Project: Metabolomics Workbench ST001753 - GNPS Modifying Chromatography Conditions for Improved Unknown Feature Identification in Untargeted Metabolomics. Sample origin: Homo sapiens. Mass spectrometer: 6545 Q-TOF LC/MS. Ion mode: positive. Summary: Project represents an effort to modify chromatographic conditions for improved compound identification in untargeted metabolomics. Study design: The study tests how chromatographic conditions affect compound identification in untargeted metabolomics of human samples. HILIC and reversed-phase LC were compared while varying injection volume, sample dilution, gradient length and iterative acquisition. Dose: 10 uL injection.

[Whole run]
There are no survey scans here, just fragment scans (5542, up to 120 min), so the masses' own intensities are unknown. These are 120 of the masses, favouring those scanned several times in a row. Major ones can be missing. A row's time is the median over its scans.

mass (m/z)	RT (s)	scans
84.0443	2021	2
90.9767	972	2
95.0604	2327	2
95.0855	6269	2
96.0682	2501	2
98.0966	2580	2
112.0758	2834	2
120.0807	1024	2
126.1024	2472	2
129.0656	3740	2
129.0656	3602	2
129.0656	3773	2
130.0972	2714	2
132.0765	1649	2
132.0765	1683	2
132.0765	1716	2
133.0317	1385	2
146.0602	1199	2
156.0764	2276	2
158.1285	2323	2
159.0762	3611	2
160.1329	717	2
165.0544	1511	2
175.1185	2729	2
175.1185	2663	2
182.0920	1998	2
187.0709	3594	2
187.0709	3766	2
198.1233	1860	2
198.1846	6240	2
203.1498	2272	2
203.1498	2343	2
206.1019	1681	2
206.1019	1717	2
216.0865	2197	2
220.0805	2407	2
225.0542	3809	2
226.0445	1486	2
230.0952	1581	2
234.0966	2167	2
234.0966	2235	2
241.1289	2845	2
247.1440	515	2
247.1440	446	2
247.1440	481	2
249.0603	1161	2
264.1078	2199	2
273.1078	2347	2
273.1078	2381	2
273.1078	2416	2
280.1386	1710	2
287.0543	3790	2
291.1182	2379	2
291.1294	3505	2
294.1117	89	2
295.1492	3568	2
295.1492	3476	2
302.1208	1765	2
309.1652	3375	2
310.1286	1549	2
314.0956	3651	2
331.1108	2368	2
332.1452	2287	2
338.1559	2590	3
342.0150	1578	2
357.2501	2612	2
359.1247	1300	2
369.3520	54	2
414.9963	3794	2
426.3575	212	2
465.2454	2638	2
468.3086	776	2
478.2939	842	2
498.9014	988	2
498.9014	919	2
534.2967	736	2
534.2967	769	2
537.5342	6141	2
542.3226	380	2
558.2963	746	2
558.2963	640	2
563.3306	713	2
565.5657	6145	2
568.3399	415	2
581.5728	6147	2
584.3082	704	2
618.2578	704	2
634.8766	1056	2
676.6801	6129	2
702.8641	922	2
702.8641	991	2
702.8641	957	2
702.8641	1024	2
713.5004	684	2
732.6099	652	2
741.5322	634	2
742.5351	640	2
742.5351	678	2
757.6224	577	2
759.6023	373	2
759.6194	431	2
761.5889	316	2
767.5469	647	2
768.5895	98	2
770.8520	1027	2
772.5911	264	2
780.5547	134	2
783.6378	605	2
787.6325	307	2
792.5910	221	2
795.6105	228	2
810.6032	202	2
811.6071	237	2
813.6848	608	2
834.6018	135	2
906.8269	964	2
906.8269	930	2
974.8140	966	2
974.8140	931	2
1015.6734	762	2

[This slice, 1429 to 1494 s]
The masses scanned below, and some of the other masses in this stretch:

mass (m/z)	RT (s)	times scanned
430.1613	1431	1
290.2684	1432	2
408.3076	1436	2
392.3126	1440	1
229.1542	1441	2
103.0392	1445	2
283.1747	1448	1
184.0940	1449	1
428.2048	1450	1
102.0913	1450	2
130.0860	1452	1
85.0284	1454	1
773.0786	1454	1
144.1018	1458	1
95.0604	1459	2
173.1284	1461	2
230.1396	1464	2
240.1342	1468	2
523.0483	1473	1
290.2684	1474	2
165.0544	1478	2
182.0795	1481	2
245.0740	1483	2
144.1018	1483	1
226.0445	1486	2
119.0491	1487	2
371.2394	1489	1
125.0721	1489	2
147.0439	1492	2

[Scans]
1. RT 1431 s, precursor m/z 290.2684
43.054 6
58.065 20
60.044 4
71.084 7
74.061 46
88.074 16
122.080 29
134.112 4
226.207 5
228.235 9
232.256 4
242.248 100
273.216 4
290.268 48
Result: Tentatively N,N-bis(2-hydroxyethyl)dodecan-1-amine oxide, CCCCCCCCCCCC[N+]([O-])(CCO)CCO or a related isomer (C16H35NO3, [M+H]+). Confidence 0.51. Class: Organonitrogen compounds.
Ranked candidates for C16H35NO3 [M+H]+:
  N,N-bis(2-hydroxyethyl)dodecan-1-amine oxide, CCCCCCCCCCCC[N+]([O-])(CCO)CCO 30%
  something else 70%
Peak assignments:
  290.268: precursor
  242.248: C15H32NO+
  88.074: C4H10NO+
  74.061: C3H8NO+
  58.065: C3H8N+
  43.054: C3H7+

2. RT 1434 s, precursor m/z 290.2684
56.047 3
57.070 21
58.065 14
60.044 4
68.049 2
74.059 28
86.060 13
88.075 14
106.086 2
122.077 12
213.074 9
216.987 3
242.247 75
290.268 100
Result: Tentatively N,N-bis(2-hydroxyethyl)dodecan-1-amine oxide, CCCCCCCCCCCC[N+]([O-])(CCO)CCO or a related isomer (C16H35NO3, [M+H]+). Confidence 0.51. Class: Organonitrogen compounds.
Ranked candidates for C16H35NO3 [M+H]+:
  N,N-bis(2-hydroxyethyl)dodecan-1-amine oxide, CCCCCCCCCCCC[N+]([O-])(CCO)CCO 30%
  something else 70%
Peak assignments:
  290.268: precursor
  242.247: C15H32NO+
  88.075: C4H10NO+
  86.060: C4H8NO+
  74.059: C3H8NO+
  60.044: C2H6NO+
  58.065: C3H8N+
  57.070: C4H9+

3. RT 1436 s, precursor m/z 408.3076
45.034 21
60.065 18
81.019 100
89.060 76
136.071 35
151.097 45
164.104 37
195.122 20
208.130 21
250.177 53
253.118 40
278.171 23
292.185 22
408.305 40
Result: By mass alone: 89.060 C4H9O2+, 45.034 C2H5O+. Commonly read as 89.060 (polyethylene glycol unit), though other structures fit.

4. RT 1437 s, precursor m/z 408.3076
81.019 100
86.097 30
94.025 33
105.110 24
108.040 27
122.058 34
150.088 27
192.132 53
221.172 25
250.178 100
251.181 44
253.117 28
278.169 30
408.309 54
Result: By mass alone: 86.097 C5H12N+. Commonly read as 86.097 (leucine or isoleucine immonium), though other structures fit.

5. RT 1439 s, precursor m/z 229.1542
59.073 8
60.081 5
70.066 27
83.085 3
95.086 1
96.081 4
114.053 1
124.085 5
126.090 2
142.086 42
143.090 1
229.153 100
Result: Ion formula probably C11H21N2O3+. Confidence 0.79.
Ranked candidates for C11H20N2O3 [M]+:
  Tmap, CC(C(=O)N1CCCC1C(=O)[O-])[N+](C)(C)C 35%
  something else 65%
Peak assignments:
  229.153: precursor
  142.086: C7H12NO2+
  126.090: C7H12NO+
  96.081: C6H10N+
  83.085: C6H11+
  70.066: C4H8N+
  60.081: C3H10N+

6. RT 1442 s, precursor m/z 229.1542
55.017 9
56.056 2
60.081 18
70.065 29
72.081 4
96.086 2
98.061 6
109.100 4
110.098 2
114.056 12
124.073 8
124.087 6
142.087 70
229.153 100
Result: Tentatively Tmap, CC(C(=O)N1CCCC1C(=O)[O-])[N+](C)(C)C (C11H21N2O3, [M]+). Confidence 0.68. Class: Carboxylic acids and derivatives.
Ranked candidates for C11H20N2O3 [M]+:
  Tmap, CC(C(=O)N1CCCC1C(=O)[O-])[N+](C)(C)C 68%
  something else 32%
Peak assignments:
  229.153: precursor
  142.087: C7H12NO2+
  114.056: C5H8NO2+
  109.100: C8H13+
  98.061: C5H8NO+
  72.081: C4H10N+
  70.065: C4H8N+
  60.081: C3H10N+
  55.017: C3H3O+

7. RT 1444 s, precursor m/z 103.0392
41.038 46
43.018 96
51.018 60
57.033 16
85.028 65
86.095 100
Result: Losses from the precursor: H2O to 85.028, CH2O2 to 57.033, C2H4O2 to 43.018. By mass alone: 57.033 C3H5O+, 43.018 C2H3O+, 41.038 C3H5+.

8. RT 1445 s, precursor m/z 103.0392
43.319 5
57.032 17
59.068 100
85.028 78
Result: C4H7O3+; most likely C4H6O3 as [M+H]+. No structure assigned. Some main peaks are unassigned, so the spectrum may be mixed.

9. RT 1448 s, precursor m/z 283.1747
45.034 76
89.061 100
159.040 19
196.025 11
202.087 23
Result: The ion is C12H27O7+. This scan alone may not settle the call. Some main peaks are unassigned, so the spectrum may be mixed.

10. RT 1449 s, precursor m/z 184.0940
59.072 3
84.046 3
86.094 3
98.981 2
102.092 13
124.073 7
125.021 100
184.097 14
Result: Tentatively Carnitine, C[N+](C)(C)CC(O)CC(=O)O (C7H15NO3, [M+Na]+). Confidence 0.54.
Ranked candidates for C7H16NO3 [M+Na]+:
  Carnitine, C[N+](C)(C)CC(O)CC(=O)O 54%
  something else 46%
Peak assignments:
  125.021: C4H6NaO3+
  124.073: C5H11NNaO+
  102.092: C5H12NO+

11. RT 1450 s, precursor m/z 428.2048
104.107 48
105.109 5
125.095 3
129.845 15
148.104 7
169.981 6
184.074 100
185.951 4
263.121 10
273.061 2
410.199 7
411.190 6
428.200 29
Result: Probably LPC 9:1;O2, C17H34NO9P, as [M+H]+. Confidence 0.74.
Peak assignments:
  428.200: precursor
  184.074: C5H15NO4P+
  104.107: C5H14NO+

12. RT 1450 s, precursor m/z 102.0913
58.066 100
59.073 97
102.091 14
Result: Likely Glycine betaine aldehyde, C[N+](C)(C)CC=O or a close isomer (C5H12NO, [M]+). Confidence 0.84.
Ranked candidates for C5H12NO [M]+:
  Glycine betaine aldehyde, C[N+](C)(C)CC=O 47%
  something else 53%
Peak assignments:
  102.091: precursor
  58.066: C3H8N+

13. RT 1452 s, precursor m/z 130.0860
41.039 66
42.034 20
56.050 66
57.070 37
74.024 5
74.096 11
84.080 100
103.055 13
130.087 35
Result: C6H12NO2+; most likely C6H11NO2 as [M+H]+. No structure assigned. This scan alone may not settle the call. Confidence 0.80.
Ranked candidates for C6H11NO2 [M+H]+:
  Pipecolic acid, O=C(O)C1CCCCN1 11%
  something else 89%
Peak assignments:
  130.087: precursor
  84.080: C5H10N+
  74.096: C4H12N+
  74.024: C2H4NO2+
  57.070: C4H9+
  56.050: C3H6N+
  42.034: C2H4N+
  41.039: C3H5+

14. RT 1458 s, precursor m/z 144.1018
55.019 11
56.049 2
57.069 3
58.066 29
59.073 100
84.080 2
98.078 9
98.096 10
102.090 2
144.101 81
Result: The ion is C7H14NO2+. Confidence 1.00.
Peak assignments:
  144.101: precursor
  98.096: C6H12N+
  58.066: C3H8N+
  55.019: C3H3O+

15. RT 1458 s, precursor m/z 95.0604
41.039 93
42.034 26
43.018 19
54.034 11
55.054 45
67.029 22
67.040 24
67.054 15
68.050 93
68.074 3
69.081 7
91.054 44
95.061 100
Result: C5H7N2+; most likely C5H6N2 as [M+H]+. No structure assigned. Confidence 0.96.
Peak assignments:
  95.061: precursor
  68.050: C4H6N+
  67.029: C3H3N2+
  55.054: C4H7+
  54.034: C3H4N+
  42.034: C2H4N+
  41.039: C3H5+

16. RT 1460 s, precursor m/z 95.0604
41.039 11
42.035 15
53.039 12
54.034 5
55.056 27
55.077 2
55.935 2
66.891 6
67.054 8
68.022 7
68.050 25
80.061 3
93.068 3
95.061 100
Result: Ion formula probably C5H7N2+. The call may need more than this one scan. Confidence 0.84.
Ranked candidates for C5H6N2 [M+H]+:
  2-methylpyrazine, Cc1cnccn1 31%
  something else 69%
Peak assignments:
  95.061: precursor
  68.050: C4H6N+
  54.034: C3H4N+
  53.039: C4H5+
  42.035: C2H4N+
  41.039: C3H5+

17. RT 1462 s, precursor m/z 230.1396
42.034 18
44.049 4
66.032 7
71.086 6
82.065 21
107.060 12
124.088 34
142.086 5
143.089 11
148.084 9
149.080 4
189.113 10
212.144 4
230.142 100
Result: By mass alone: 82.065 C5H8N+, 71.086 C5H11+, 44.049 C2H6N+, 42.034 C2H4N+. Candidate ion formulas, none certain: C11H20NO4+ 0.36.

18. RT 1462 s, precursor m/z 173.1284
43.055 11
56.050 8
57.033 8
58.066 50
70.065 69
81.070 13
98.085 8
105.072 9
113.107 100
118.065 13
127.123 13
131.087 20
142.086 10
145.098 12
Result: C8H17N2O2+; most likely C8H16N2O2 as [M+H]+. No structure assigned. Confidence 0.95.
Ranked candidates for C8H16N2O2 [M+H]+:
  2-(1,4-dimethylpiperazin-2-yl)acetic acid, CN1CCN(C)C(CC(=O)O)C1 41%
  something else 59%
Peak assignments:
  142.086: C7H12NO2+
  127.123: C7H15N2+
  113.107: C6H13N2+
  81.070: C6H9+
  70.065: C4H8N+
  58.066: C3H8N+
  57.033: C3H5O+
  56.050: C3H6N+
  43.055: C3H7+

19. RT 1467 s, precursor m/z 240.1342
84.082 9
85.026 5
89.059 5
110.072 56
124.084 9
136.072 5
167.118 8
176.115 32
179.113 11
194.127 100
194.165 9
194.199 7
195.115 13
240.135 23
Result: C11H18N3O3+; most likely C11H17N3O3 as [M+H]+. No structure assigned. Confidence 0.94. Class: Carboxylic acids and derivatives.
Peak assignments:
  240.135: precursor
  194.127: C10H16N3O+
  167.118: C9H15N2O+
  136.072: C3H10N3O3+
  110.072: C5H8N3+

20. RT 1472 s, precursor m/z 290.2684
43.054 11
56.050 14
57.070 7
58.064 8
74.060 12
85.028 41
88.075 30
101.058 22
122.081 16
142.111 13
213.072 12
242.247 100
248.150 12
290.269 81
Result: Ion formula probably C16H36NO3+. Confidence 0.86.
Peak assignments:
  290.269: precursor
  242.247: C15H32NO+
  122.081: C4H12NO3+
  101.058: C5H9O2+
  88.075: C4H10NO+
  85.028: C4H5O2+
  74.060: C3H8NO+
  58.064: C3H8N+
  57.070: C4H9+
  56.050: C3H6N+
  43.054: C3H7+

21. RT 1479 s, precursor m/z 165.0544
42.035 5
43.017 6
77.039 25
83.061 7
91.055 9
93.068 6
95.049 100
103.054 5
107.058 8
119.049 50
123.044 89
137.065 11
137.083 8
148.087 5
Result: The ion is C9H9O3+. Confidence 1.00.
Peak assignments:
  123.044: C7H7O2+
  119.049: C8H7O+
  103.054: C8H7+
  95.049: C6H7O+
  91.055: C7H7+
  77.039: C6H5+
  43.017: C2H3O+

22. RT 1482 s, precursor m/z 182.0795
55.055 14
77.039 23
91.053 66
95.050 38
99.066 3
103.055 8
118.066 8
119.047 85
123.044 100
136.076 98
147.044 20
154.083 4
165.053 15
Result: [M+H]+, C9H11NO3, Oc1ccc(CC(N)C(=O)O)cc1, Tyrosine [level 2] Regioisomers cannot be ruled out by MS2. (Organic acids and derivatives > Carboxylic acids and derivatives).
Peak assignments:
  147.044: C9H7O2+
  136.076: C8H10NO+
  123.044: C7H7O2+
  118.066: C8H8N+
  103.055: C8H7+
  95.050: C6H7O+
  91.053: C7H7+

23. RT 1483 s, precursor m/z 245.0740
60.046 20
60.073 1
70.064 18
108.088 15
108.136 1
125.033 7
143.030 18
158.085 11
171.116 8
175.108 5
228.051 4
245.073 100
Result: Tentatively Antibiotic SF 1933, NC(=O)NC(C=O)C(O)C(O)C(O)CO (C7H14N2O6, [M+Na]+). Confidence 0.57.
Ranked candidates for C7H14N2O6 [M+Na]+:
  Antibiotic SF 1933, NC(=O)NC(C=O)C(O)C(O)C(O)CO 57%
  something else 43%
Peak assignments:
  245.073: precursor
  70.064: C4H8N+
  60.046: C2H6NO+

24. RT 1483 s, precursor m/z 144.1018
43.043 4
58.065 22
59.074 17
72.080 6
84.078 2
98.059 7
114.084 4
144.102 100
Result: The ion is C7H14NO2+. Confidence 1.00.
Ranked candidates for C7H14NO2 [M]+:
  trimethyl-(2-oxooxolan-3-yl)azanium, C[N+](C)(C)C1CCOC1=O 15%
  4-(trimethylammonio)but-2-enoate, C[N+](C)(C)CC=CC(=O)O 7%
  something else 78%
Peak assignments:
  144.102: precursor
  98.059: C5H8NO+
  72.080: C4H10N+
  58.065: C3H8N+

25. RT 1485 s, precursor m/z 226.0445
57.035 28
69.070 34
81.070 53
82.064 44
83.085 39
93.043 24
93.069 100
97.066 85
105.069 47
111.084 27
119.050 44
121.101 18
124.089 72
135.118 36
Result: Elutes with scan 22, and together they fit one molecule, C9H11NO3, as [M+H]+ there and [M+2Na-H]+ here. Without that clue: No confident match or formula.

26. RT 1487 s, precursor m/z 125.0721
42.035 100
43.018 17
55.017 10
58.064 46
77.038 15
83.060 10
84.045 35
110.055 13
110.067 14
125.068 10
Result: By mass alone: 84.045 C4H6NO+, 83.060 C4H7N2+, 55.017 C3H3O+, 43.018 C2H3O+, 42.035 C2H4N+. Commonly read as 84.045 (glutamate or glutamine fragment), though other structures fit.

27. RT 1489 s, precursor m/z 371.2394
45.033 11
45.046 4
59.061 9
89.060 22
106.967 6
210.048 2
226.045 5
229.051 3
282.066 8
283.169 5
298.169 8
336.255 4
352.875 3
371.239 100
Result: By mass alone: 89.060 C4H9O2+, 59.061 C2H7N2+, 45.033 C2H5O+. Commonly read as 89.060 (polyethylene glycol unit), though other structures fit.

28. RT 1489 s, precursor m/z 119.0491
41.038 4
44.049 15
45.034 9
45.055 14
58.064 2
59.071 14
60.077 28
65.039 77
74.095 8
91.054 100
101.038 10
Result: The ion is C8H7O+. Confidence 0.99.
Peak assignments:
  101.038: C8H5+
  91.054: C7H7+
  65.039: C5H5+

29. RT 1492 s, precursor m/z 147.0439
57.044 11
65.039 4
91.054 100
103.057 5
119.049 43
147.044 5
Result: The ion is C9H7O2+. Confidence 1.00.
Peak assignments:
  147.044: precursor
  119.049: C8H7O+
  91.054: C7H7+

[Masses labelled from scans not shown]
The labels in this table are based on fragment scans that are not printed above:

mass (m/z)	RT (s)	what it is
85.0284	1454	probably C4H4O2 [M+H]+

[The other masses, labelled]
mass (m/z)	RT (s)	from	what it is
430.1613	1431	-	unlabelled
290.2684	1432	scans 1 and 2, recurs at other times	tentatively N,N-bis(2-hydroxyethyl)dodecan-1-amine oxide or an isomer, C16H35NO3 [M+H]+, usually a lab contaminant (perhaps background, or a peak's tail)
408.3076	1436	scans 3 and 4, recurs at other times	unlabelled (perhaps background, or a peak's tail)
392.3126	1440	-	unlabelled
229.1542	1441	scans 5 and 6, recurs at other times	tentatively Tmap, C11H21N2O3 [M]+ (perhaps background, or a peak's tail)
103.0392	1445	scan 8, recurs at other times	probably C4H6O3 [M+H]+ (the spectrum may be mixed) (perhaps background, or a peak's tail)
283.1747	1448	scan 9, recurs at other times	probably C12H27O7+ (the spectrum may be mixed) (perhaps background, or a peak's tail)
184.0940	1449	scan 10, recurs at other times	tentatively Carnitine, C7H15NO3 [M+Na]+ (perhaps background, or a peak's tail)
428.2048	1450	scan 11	likely LPC 9:1;O2, C17H34NO9P [M+H]+
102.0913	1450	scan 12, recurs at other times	likely Glycine betaine aldehyde or an isomer, C5H12NO [M]+ (perhaps background, or a peak's tail)
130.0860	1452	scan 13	probably C6H11NO2 [M+H]+
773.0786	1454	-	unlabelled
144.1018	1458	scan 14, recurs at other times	C7H14NO2+ (perhaps background, or a peak's tail)
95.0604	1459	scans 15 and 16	probably C5H6N2 [M+H]+
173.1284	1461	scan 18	probably C8H16N2O2 [M+H]+
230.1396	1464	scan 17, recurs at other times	unlabelled (perhaps background, or a peak's tail)
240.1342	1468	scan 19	probably C11H17N3O3 [M+H]+
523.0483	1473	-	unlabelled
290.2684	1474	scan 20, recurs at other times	tentatively C16H36NO3+ (perhaps background, or a peak's tail)
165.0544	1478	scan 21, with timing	probably [M+H-NH3]+ of the molecule that gives 182.0795 (putatively Tyrosine)
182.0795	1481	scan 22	putatively Tyrosine, C9H11NO3 [M+H]+
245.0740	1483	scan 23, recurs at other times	tentatively Antibiotic SF 1933, C7H14N2O6 [M+Na]+ (perhaps background, or a peak's tail)
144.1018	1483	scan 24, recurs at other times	C7H14NO2+ (perhaps background, or a peak's tail)
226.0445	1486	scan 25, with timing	probably [M+2Na-H]+ of the molecule that gives 182.0795 (putatively Tyrosine)
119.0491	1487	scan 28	C8H7O+
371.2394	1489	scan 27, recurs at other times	unlabelled (perhaps background, or a peak's tail)
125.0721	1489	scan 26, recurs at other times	unlabelled (perhaps background, or a peak's tail)
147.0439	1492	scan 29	C9H7O2+

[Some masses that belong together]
- At 1481 s, 3 masses probably come from one molecule, putatively Tyrosine (C9H11NO3): 182.0795 [M+H]+, 226.0445 [M+2Na-H]+ and 165.0544 [M+H-NH3]+.